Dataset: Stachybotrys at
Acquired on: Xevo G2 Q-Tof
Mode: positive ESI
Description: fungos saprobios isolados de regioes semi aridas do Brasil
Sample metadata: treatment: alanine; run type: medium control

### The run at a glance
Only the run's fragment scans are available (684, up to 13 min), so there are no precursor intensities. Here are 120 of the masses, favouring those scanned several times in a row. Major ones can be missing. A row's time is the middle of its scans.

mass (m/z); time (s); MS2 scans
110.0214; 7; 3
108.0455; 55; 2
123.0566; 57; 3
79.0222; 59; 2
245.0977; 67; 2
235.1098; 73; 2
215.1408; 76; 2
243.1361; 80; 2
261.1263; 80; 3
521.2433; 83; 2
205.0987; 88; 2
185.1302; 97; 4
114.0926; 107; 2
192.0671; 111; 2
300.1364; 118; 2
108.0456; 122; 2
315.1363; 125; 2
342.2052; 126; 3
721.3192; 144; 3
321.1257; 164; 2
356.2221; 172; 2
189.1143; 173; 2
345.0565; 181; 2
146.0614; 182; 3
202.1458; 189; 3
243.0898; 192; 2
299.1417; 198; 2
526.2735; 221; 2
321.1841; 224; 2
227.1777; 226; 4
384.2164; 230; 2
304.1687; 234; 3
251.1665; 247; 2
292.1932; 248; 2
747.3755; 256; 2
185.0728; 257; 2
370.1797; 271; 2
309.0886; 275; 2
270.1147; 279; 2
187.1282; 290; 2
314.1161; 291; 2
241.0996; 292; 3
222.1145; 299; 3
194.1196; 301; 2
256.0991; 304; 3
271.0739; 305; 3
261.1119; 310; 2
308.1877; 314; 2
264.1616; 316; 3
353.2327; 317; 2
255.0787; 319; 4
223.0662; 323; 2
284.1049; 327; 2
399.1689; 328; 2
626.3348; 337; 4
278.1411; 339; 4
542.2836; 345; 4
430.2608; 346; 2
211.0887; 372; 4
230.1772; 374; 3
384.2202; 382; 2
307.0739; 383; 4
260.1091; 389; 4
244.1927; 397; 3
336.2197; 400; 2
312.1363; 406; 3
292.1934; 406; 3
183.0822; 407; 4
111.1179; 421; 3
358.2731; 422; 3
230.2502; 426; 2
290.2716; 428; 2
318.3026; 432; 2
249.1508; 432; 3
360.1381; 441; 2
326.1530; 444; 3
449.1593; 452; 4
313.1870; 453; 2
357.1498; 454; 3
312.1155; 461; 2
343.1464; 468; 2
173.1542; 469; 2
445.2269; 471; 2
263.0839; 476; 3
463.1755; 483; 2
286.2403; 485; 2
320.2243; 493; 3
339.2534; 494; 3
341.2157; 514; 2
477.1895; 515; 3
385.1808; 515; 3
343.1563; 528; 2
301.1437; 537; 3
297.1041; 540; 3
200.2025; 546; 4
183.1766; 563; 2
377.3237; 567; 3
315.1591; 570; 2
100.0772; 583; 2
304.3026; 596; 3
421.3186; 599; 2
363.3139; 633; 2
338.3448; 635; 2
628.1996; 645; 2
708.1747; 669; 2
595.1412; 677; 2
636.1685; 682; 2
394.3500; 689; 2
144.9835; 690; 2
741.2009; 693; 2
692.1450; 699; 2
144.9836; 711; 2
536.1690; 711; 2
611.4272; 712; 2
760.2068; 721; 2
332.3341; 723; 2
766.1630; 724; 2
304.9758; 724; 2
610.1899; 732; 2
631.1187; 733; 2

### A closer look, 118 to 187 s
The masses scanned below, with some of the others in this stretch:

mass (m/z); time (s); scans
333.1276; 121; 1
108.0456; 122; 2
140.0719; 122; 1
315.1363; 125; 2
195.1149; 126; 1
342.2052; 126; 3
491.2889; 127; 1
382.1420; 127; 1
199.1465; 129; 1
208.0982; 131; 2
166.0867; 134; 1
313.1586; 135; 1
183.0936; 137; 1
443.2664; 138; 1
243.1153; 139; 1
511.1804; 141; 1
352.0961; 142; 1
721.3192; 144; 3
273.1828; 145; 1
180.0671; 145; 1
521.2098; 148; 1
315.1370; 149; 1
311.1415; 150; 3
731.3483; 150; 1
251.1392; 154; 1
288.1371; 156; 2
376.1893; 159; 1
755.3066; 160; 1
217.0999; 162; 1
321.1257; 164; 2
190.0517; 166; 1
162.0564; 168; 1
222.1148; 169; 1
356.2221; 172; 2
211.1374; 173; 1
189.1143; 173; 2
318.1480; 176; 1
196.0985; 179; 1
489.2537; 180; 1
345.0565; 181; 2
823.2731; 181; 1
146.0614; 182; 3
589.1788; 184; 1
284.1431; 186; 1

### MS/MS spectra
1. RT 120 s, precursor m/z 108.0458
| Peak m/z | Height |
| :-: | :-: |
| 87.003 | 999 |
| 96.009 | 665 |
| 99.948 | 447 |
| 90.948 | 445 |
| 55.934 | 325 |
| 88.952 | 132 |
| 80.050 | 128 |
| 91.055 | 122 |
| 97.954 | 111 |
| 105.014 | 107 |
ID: Ion formula C6H6NO+; adduct and structure open. May be an in-source fragment. Much of the strong signal is not assigned to this ion.

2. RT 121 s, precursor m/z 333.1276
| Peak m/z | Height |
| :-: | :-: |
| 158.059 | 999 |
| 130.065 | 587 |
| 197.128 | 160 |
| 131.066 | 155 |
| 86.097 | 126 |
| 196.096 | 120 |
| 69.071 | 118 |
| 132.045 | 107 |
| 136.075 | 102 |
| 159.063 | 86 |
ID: Small ions: 130.065 C9H8N+, 86.097 C5H12N+, 69.071 C5H9+. Commonly read as 130.065 (indole methylene), though other structures fit.

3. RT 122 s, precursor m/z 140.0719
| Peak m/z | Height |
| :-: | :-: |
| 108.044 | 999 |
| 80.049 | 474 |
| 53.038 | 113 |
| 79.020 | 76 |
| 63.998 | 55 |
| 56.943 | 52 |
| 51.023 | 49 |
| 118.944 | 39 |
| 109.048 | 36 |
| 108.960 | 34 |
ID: Ion C7H10NO2+, likely [M+H]+ of C7H9NO2; structure open.
Fragment ions:
- 108.044 C6H6NO+ loss of CH4O
- 80.049 C5H6N+ loss of C2H4O2
- 53.038 C4H5+ loss of C3H5NO2
- 51.023 C4H3+ loss of C3H7NO2
Chance of each structure for C7H9NO2 [M+H]+:
- 5-(methoxymethyl)-1h-pyrrole-2-carbaldehyde, COCc1ccc(C=O)[nH]1 (0.17)
- methyl 1,4-dihydropyridine-3-carboxylate, COC(=O)C1=CNC=CC1 (0.04)
- something else (0.79)

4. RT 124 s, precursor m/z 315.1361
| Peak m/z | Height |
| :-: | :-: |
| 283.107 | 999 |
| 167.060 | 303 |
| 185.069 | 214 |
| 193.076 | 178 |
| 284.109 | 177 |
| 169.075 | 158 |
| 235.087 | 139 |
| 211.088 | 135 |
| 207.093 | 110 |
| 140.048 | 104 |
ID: Ion C17H19N2O4+, likely [M+H]+ of C17H18N2O4; structure open. Likely class: Harmala alkaloids.
Fragment ions:
- 283.107 C16H15N2O3+ loss of CH4O
- 235.087 C15H11N2O+
- 193.076 C13H9N2+ loss of C4H10O4
- 185.069 C11H9N2O+ loss of C6H10O3
- 169.075 C11H9N2+ loss of C6H10O4
- 167.060 C11H7N2+ loss of C6H12O4
- 140.048 C10H6N+ loss of C7H13NO4
Chance of each structure for C17H18N2O4 [M+H]+:
- COC(CC(=O)c1nccc2c1[nH]c1ccccc12)C(O)CO (in silico) (0.13)
- something else (0.87)

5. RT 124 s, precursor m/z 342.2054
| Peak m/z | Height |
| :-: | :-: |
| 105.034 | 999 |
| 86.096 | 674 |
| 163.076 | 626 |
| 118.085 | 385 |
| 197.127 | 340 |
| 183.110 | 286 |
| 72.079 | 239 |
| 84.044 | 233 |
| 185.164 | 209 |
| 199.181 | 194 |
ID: Ion C16H28N3O5+, likely [M+H]+ of C16H27N3O5; structure open. A better scan would help confirm this.
Fragment ions:
- 199.181 C11H23N2O+ loss of C5H5NO4
- 197.127 C10H17N2O2+ loss of C6H11NO3
- 185.164 C10H21N2O+ loss of C6H7NO4
- 163.076 C10H11O2+ loss of C6H17N3O3
- 105.034 C7H5O+
- 86.096 C5H12N+
- 84.044 C4H6NO+

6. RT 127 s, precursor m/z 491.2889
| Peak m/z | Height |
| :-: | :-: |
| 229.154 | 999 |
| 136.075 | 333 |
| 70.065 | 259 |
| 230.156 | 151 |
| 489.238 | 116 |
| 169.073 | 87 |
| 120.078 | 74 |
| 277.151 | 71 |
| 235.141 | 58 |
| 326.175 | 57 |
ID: Ion formula probably C25H39N4O6+.
Fragment ions:
- 326.175 C20H24NO3+ loss of C5H15N3O3
- 229.154 C11H21N2O3+
- 136.075 C8H10NO+
- 70.065 C4H8N+
Chance of each structure for C25H38N4O6 [M+H]+:
- tyrosyl-l-valyl-l-prolyl-l-leucine, CC(C)CC(NC(=O)C1CCCN1C(=O)C(NC(=O)C(N)Cc1ccc(O)cc1)C(C)C)C(=O)O (0.20)
- CCC(C)C(NC(=O)C1CCCN1C(=O)C(Cc1ccc(O)cc1)NC(=O)C(N)C(C)C)C(=O)O (in silico) (0.03)
- CCC(C)C(NC(=O)C1CCCN1C(=O)C(NC(=O)C(N)Cc1ccc(O)cc1)C(C)C)C(=O)O (in silico) (0.03)
- something else (0.74)

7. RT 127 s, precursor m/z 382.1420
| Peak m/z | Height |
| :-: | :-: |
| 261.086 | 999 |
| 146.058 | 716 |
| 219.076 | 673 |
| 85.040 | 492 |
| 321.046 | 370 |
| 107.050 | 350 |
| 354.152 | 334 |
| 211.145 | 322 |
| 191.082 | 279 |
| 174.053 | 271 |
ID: Small ions: 107.050 C7H7O+, 85.040 C3H5N2O+.

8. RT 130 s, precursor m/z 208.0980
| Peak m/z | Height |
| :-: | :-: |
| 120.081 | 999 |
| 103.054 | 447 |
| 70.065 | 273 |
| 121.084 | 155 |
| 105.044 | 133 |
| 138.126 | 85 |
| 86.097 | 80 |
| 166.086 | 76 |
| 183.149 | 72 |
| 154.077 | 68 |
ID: Ion C11H14NO3+, likely [M+H]+ of C11H13NO3; structure open. Likely class: Carboxylic acids and derivatives.
Fragment ions:
- 166.086 C9H12NO2+ loss of C2H2O
- 120.081 C8H10N+ loss of C3H4O3
- 103.054 C8H7+ loss of C3H7NO3
- 70.065 C4H8N+ loss of C7H6O3
Chance of each structure for C11H13NO3 [M+H]+:
- N-acetylphenylalanine, CC(=O)NC(Cc1ccccc1)C(=O)O (0.25)
- something else (0.75)

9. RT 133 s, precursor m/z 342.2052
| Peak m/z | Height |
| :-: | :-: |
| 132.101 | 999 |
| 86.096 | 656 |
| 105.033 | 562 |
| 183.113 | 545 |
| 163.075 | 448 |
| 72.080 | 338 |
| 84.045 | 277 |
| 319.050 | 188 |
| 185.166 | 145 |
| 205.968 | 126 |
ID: Ion formula probably C16H28N3O5+.
Fragment ions:
- 183.113 C9H15N2O2+ loss of C7H13NO3
- 163.075 C10H11O2+ loss of C6H17N3O3
- 132.101 C6H14NO2+
- 105.033 C7H5O+
- 86.096 C5H12N+
- 84.045 C4H6NO+
- 72.080 C4H10N+

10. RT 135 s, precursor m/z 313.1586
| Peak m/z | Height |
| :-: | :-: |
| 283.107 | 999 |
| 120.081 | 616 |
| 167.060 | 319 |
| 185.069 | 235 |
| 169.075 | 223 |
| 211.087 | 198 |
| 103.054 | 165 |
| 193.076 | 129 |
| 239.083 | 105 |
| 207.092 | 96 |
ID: Ion formula probably C18H21N2O3+.
Fragment ions:
- 283.107 C16H15N2O3+ loss of C2H6
- 211.087 C13H11N2O+ loss of C5H10O2
- 207.092 C14H11N2+ loss of C4H10O3
- 193.076 C13H9N2+ loss of C5H12O3
- 185.069 C11H9N2O+ loss of C7H12O2
- 169.075 C11H9N2+ loss of C7H12O3
- 167.060 C11H7N2+ loss of C7H14O3
- 120.081 C8H10N+ loss of C10H11NO3
- 103.054 C8H7+
Chance of each structure for C18H20N2O3 [M+H]+:
- Phe-Phe, NC(Cc1ccccc1)C(=O)NC(Cc1ccccc1)C(=O)O (0.25)
- Cc1ccc(NC(=O)NC(Cc2ccccc2)C(=O)O)cc1C (0.05)
- something else (0.70)

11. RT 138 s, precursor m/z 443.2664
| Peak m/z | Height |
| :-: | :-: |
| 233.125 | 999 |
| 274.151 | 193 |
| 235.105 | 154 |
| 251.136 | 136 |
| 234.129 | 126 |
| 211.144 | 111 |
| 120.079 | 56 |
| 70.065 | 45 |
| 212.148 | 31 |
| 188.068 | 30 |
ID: Ion formula C22H36N4NaO4+; adduct and structure open. A better scan would help confirm this.
Fragment ions:
- 274.151 C13H21N3NaO2+ loss of C9H15NO2
- 251.136 C11H20N2NaO3+ loss of C11H16N2O
- 120.079 C6H11NNa+
- 70.065 C4H8N+

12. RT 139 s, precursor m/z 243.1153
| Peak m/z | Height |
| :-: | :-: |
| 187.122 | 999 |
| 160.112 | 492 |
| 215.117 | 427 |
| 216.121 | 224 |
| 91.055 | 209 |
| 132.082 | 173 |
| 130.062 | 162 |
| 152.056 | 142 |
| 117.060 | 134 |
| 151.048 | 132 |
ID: Ion C14H15N2O2+, likely [M+H]+ of C14H14N2O2; structure open.
Fragment ions:
- 215.117 C13H15N2O+ loss of CO
- 187.122 C12H15N2+ loss of C2O2
- 160.112 C11H14N+ loss of C3HNO2

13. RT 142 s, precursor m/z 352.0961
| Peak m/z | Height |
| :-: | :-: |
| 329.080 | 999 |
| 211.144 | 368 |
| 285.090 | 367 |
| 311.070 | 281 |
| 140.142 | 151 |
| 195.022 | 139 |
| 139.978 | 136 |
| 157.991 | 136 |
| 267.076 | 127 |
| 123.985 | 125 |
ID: Small ions: 140.142 C9H18N+.

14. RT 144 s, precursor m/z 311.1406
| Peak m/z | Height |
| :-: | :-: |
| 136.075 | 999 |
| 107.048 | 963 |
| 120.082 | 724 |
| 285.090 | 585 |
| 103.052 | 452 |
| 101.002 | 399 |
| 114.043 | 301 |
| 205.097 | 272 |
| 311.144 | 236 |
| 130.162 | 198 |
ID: Ion formula probably C18H19N2O3+.

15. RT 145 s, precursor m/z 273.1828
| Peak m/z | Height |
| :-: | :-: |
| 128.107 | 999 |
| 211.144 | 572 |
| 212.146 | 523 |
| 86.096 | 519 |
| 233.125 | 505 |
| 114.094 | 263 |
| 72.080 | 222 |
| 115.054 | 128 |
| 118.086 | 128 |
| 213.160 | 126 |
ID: Ion C13H25N2O4+, likely [M+H]+ of C13H24N2O4; structure open.
Fragment ions:
- 213.160 C11H21N2O2+ loss of C2H4O2
- 211.144 C11H19N2O2+ loss of C2H6O2
- 128.107 C7H14NO+ loss of C6H11NO3
- 118.086 C5H12NO2+ loss of C8H13NO2
- 115.054 C9H7+
- 86.096 C5H12N+ loss of C8H13NO4
- 72.080 C4H10N+
Chance of each structure for C13H24N2O4 [M+H]+:
- 2-(6-acetamidohexanoylamino)pentanoic acid, CCCC(NC(=O)CCCCCNC(C)=O)C(=O)O (0.11)
- 2-(6-acetamidohexanoylamino)-3-methylbutanoic acid, CC(=O)NCCCCCC(=O)NC(C(=O)O)C(C)C (0.10)
- CC(=O)NC(CC(C)C)C(=O)NC(C(=O)O)C(C)C (0.06)
- something else (0.73)

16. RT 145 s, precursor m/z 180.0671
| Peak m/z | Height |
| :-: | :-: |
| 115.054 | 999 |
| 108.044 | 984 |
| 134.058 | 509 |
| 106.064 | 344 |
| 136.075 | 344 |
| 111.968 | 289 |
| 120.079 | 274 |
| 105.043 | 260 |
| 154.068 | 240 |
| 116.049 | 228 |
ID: Ion C9H10NO3+, likely [M+H]+ of C9H9NO3; structure open.

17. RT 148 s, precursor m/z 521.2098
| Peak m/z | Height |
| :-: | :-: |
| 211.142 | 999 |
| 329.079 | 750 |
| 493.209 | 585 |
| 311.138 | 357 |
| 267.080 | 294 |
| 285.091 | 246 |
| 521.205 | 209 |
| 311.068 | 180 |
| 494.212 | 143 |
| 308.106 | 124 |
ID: Losses from the precursor: CO to 493.209.

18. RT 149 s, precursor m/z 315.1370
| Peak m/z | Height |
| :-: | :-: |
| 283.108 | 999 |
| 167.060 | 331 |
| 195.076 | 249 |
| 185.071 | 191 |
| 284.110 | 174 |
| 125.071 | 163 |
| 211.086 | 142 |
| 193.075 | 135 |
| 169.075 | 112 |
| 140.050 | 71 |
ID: Ion C17H19N2O4+, likely [M+H]+ of C17H18N2O4; structure open. Likely class: Harmala alkaloids.
Fragment ions:
- 283.108 C16H15N2O3+ loss of CH4O
- 211.086 C13H11N2O+ loss of C4H8O3
- 195.076 C9H11N2O3+ loss of C8H8O
- 193.075 C13H9N2+ loss of C4H10O4
- 185.071 C11H9N2O+ loss of C6H10O3
- 169.075 C11H9N2+ loss of C6H10O4
- 167.060 C11H7N2+ loss of C6H12O4
- 140.050 C10H6N+ loss of C7H13NO4
- 125.071 C6H9N2O+ loss of C11H10O3
Chance of each structure for C17H18N2O4 [M+H]+:
- COC(CC(=O)c1nccc2c1[nH]c1ccccc12)C(O)CO (in silico) (0.13)
- something else (0.87)

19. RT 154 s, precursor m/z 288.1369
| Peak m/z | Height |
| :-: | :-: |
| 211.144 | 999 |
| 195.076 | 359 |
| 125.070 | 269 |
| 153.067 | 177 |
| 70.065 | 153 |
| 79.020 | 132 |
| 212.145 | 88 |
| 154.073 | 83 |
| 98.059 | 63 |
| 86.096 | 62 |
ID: Small ions: 86.096 C5H12N+, 70.065 C4H8N+. Commonly read as 70.065 (proline immonium), though other structures fit.

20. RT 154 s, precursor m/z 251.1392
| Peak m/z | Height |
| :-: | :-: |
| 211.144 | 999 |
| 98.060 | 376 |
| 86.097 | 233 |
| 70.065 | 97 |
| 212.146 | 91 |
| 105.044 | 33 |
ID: Small ions: 86.097 C5H12N+, 70.065 C4H8N+. Commonly read as 86.097 (leucine or isoleucine immonium), though other structures fit.

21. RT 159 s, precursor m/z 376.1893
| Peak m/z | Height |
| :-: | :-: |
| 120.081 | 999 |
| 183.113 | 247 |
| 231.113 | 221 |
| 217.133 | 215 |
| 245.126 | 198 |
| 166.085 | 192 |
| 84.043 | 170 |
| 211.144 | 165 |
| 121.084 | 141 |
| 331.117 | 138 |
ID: Ion formula probably C19H26N3O5+.
Fragment ions:
- 245.126 C14H17N2O2+ loss of C5H9NO3
- 231.113 C13H15N2O2+ loss of C6H11NO3
- 217.133 C13H17N2O+ loss of C6H9NO4
- 211.144 C11H19N2O2+ loss of C8H7NO3
- 183.113 C9H15N2O2+ loss of C10H11NO3
- 166.085 C9H12NO2+
- 120.081 C8H10N+
- 84.043 C4H6NO+

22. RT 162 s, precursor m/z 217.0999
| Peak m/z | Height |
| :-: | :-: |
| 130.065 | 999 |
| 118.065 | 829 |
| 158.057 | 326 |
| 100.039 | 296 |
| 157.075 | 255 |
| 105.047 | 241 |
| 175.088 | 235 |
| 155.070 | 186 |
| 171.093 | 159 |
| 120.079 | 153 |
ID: Ion C12H13N2O2+, likely [M+H]+ of C12H12N2O2; structure open.
Fragment ions:
- 157.075 C10H9N2+ loss of C2H4O2
- 130.065 C9H8N+ loss of C3H5NO2
- 118.065 C8H8N+ loss of C4H5NO2
- 100.039 C4H6NO2+ loss of C8H7N
Chance of each structure for C12H12N2O2 [M+H]+:
- N-Acetyl-beta-oxotryptamine, CC(=O)NCC(=O)c1c[nH]c2ccccc12 (0.14)
- something else (0.86)

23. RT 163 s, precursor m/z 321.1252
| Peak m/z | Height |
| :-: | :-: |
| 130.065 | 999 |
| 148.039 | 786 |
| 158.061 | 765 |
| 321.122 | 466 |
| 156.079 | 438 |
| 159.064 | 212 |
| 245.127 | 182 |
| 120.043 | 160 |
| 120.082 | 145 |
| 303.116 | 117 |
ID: Ion C19H17N2O3+, likely [M+H]+ of C19H16N2O3; structure open.
Fragment ions:
- 321.122 precursor
- 158.061 C10H8NO+ loss of C9H9NO2
- 156.079 C11H10N+ loss of C8H7NO3
- 148.039 C8H6NO2+ loss of C11H11NO
- 130.065 C9H8N+ loss of C10H9NO3
- 120.043 C7H6NO+

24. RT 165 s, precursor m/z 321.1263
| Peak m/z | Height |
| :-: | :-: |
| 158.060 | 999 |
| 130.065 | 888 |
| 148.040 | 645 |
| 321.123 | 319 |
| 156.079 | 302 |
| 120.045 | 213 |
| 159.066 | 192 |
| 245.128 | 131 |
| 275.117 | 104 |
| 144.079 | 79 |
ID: Ion C19H17N2O3+, likely [M+H]+ of C19H16N2O3; structure open.
Fragment ions:
- 321.123 precursor
- 275.117 C18H15N2O+ loss of CH2O2
- 158.060 C10H8NO+ loss of C9H9NO2
- 156.079 C11H10N+ loss of C8H7NO3
- 148.040 C8H6NO2+ loss of C11H11NO
- 130.065 C9H8N+ loss of C10H9NO3

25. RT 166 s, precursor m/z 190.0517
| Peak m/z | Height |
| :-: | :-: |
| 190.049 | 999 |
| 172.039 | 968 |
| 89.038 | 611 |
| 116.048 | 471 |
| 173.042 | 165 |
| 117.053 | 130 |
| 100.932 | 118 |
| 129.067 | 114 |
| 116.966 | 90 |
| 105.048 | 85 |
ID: Ion C10H8NO3+, likely [M+H]+ of C10H7NO3; structure open.
Fragment ions:
- 190.049 precursor
- 172.039 C10H6NO2+ loss of H2O
- 116.048 C8H6N+ loss of C2H2O3
- 89.038 C7H5+ loss of C3H3NO3
Chance of each structure for C10H7NO3 [M+H]+:
- 4-oxo-1H-quinoline-3-carboxylic acid, O=C(O)c1cnc2ccccc2c1O (0.10)
- something else (0.90)

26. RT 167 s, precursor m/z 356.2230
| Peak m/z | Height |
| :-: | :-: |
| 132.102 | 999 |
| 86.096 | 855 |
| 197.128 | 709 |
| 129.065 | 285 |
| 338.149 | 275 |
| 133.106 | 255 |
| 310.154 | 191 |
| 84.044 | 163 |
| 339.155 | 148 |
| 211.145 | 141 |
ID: Ion formula probably C17H30N3O5+. A better scan would help confirm this.
Fragment ions:
- 211.145 C11H19N2O2+ loss of C6H11NO3
- 197.128 C10H17N2O2+ loss of C7H13NO3
- 132.102 C6H14NO2+
- 129.065 C5H9N2O2+
- 86.096 C5H12N+
- 84.044 C4H6NO+

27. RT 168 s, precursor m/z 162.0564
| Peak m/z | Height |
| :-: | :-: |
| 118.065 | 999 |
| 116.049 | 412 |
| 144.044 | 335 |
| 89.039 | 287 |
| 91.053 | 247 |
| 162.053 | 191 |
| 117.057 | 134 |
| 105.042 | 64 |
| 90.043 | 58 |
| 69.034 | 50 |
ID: Formula C9H7NO2, ion [M+H]+. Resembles Indole-3-carboxylic acid (O=C(O)c1c[nH]c2ccccc12) but not peak for peak; possibly an isomer. Compound class: Organoheterocyclic compounds > Indoles and derivatives.
Fragment ions:
- 162.053 precursor
- 144.044 C9H6NO+ loss of H2O
- 118.065 C8H8N+ loss of CO2
- 117.057 C8H7N+•
- 116.049 C8H6N+ loss of CH2O2
- 91.053 C7H7+ loss of C2HNO2
- 89.039 C7H5+ loss of C2H3NO2

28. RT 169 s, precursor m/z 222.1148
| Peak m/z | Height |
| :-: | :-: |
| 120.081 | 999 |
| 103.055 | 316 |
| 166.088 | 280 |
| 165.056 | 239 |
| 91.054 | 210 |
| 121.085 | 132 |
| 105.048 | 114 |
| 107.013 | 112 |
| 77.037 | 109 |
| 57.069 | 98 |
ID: Ion C12H16NO3+, likely [M+H]+ of C12H15NO3; structure open.
Fragment ions:
- 120.081 C8H10N+ loss of C4H6O3
- 91.054 C7H7+ loss of C5H9NO3
- 77.037 C6H5+ loss of C6H11NO3
- 57.069 C4H9+ loss of C8H7NO3
Chance of each structure for C12H15NO3 [M+H]+:
- 3-phenyl-2-(propanoylamino)propanoic acid, CCC(=O)NC(Cc1ccccc1)C(=O)O (0.15)
- something else (0.85)

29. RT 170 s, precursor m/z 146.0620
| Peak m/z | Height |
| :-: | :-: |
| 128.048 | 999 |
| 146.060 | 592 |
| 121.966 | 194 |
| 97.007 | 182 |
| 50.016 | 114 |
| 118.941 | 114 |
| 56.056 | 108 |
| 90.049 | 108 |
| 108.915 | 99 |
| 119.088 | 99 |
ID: Ion formula probably C9H8NO+.
Fragment ions:
- 146.060 precursor
- 128.048 C9H6N+ loss of H2O
- 50.016 C4H2+•

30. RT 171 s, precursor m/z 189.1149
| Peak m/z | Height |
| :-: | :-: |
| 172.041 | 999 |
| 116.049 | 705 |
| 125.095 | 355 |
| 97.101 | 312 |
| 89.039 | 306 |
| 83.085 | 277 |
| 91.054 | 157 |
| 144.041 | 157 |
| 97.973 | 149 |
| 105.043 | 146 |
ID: Ion formula probably C9H17O4+. A better scan would help confirm this. Much of the strong signal is not assigned to this ion.

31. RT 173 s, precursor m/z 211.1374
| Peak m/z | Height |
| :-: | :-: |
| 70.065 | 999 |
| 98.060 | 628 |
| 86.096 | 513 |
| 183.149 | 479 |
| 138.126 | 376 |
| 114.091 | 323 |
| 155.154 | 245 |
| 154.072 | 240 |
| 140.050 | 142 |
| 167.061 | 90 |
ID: Unassigned.

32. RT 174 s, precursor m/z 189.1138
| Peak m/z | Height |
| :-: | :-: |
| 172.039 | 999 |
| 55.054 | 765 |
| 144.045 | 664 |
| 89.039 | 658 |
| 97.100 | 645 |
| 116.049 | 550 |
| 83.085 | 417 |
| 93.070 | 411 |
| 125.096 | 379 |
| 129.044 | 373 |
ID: Ion C9H17O4+, likely [M+H]+ of C9H16O4; structure open. Much of the strong signal is not assigned to this ion.

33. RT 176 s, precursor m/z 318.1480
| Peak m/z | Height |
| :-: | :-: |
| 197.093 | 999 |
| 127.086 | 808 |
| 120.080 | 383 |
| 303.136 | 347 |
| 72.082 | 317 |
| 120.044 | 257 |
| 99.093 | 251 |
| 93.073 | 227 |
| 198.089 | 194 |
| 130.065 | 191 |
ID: Small ions: 130.065 C9H8N+, 120.080 C8H10N+. Commonly read as 130.065 (indole methylene), 120.080 (phenylalanine immonium), though other structures fit.

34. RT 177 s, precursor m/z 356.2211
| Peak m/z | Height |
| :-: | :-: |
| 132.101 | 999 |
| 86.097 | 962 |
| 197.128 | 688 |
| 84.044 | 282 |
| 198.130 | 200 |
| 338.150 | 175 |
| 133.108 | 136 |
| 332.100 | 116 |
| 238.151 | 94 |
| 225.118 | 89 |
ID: Ion formula probably C17H30N3O5+.
Fragment ions:
- 197.128 C10H17N2O2+ loss of C7H13NO3
- 132.101 C6H14NO2+
- 86.097 C5H12N+
- 84.044 C4H6NO+

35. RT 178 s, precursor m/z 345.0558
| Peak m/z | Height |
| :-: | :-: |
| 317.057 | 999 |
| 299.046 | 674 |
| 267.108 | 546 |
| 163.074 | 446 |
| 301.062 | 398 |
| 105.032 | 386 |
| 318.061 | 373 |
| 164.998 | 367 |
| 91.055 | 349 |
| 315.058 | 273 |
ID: Ion formula probably C18H14ClO5+. Much of the strong signal is not assigned to this ion.

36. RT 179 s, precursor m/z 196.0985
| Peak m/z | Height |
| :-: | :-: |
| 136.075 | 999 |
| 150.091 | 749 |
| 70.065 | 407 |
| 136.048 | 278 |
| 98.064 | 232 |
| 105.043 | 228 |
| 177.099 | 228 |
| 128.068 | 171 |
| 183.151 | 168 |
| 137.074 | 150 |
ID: Ion C10H14NO3+, likely [M+H]+ of C10H13NO3; structure open.

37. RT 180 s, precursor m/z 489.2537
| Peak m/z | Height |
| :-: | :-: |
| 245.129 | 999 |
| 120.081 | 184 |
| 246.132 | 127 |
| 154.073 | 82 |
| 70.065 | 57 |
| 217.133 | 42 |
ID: Ion formula C28H33N4O4+; adduct and structure open. Likely class: Carboxylic acids and derivatives.
Fragment ions:
- 245.129 C14H17N2O2+
- 217.133 C13H17N2O+
- 120.081 C8H10N+
- 70.065 C4H8N+

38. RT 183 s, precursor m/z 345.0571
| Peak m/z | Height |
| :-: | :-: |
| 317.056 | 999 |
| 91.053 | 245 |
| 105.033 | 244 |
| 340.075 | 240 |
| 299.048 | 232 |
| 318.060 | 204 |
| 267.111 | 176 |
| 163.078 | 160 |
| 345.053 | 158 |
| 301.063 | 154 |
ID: Ion formula probably C16H13N2O5S+.
Fragment ions:
- 345.053 precursor
- 317.056 C15H13N2O4S+ loss of CO
- 301.063 C15H13N2O3S+ loss of CO2
- 299.048 C15H11N2O3S+ loss of CH2O2
- 105.033 C7H5O+
- 91.053 C7H7+

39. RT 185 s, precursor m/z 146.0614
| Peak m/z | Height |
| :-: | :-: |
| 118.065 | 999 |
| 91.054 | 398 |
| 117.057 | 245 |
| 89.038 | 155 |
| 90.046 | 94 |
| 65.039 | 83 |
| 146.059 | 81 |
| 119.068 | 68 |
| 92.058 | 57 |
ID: Ion formula C9H8NO+; adduct and structure open.
Fragment ions:
- 146.059 precursor
- 118.065 C8H8N+ loss of CO
- 117.057 C8H7N+•
- 91.054 C7H7+ loss of C2HNO
- 89.038 C7H5+ loss of C2H3NO
- 65.039 C5H5+ loss of C4H3NO

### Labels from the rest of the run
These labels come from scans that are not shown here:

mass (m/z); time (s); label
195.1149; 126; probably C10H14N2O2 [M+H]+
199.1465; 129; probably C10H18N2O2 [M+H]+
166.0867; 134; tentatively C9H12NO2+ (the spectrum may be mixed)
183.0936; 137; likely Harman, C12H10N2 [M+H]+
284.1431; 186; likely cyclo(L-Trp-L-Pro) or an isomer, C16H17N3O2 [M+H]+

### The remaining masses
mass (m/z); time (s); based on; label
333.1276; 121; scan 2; no label
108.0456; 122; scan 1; probably C6H6NO+ (the spectrum may be mixed)
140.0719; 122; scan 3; probably C7H9NO2 [M+H]+
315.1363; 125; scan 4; probably C17H18N2O4 [M+H]+
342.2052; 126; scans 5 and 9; probably C16H27N3O5 [M+H]+
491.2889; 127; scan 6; tentatively C25H39N4O6+
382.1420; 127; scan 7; no label
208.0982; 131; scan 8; probably C11H13NO3 [M+H]+
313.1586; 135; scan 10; tentatively C18H21N2O3+
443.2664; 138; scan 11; probably C22H36N4NaO4+
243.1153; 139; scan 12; probably C14H14N2O2 [M+H]+
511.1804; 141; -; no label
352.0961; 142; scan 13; no label
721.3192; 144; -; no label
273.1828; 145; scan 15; probably C13H24N2O4 [M+H]+
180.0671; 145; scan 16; probably C9H9NO3 [M+H]+
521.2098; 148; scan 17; no label
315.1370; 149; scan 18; probably C17H18N2O4 [M+H]+
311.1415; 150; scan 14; tentatively C18H19N2O3+
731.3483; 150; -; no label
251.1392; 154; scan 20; no label
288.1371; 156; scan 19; no label
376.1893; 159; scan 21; tentatively C19H26N3O5+
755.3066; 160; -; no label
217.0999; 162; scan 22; probably C12H12N2O2 [M+H]+
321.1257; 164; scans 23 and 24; probably C19H16N2O3 [M+H]+
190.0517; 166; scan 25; probably C10H7NO3 [M+H]+
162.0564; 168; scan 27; tentatively Indole-3-carboxylic acid or an isomer, C9H7NO2 [M+H]+
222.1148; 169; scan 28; probably C12H15NO3 [M+H]+
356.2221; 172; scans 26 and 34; tentatively C17H30N3O5+
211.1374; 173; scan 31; no label
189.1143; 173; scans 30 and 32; probably C9H16O4 [M+H]+ (the spectrum may be mixed)
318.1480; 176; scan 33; no label
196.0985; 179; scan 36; probably C10H13NO3 [M+H]+
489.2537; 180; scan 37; C28H33N4O4+
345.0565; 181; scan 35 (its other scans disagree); tentatively C18H14ClO5+ (the spectrum may be mixed)
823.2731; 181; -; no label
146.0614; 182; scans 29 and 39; tentatively C9H8NO+
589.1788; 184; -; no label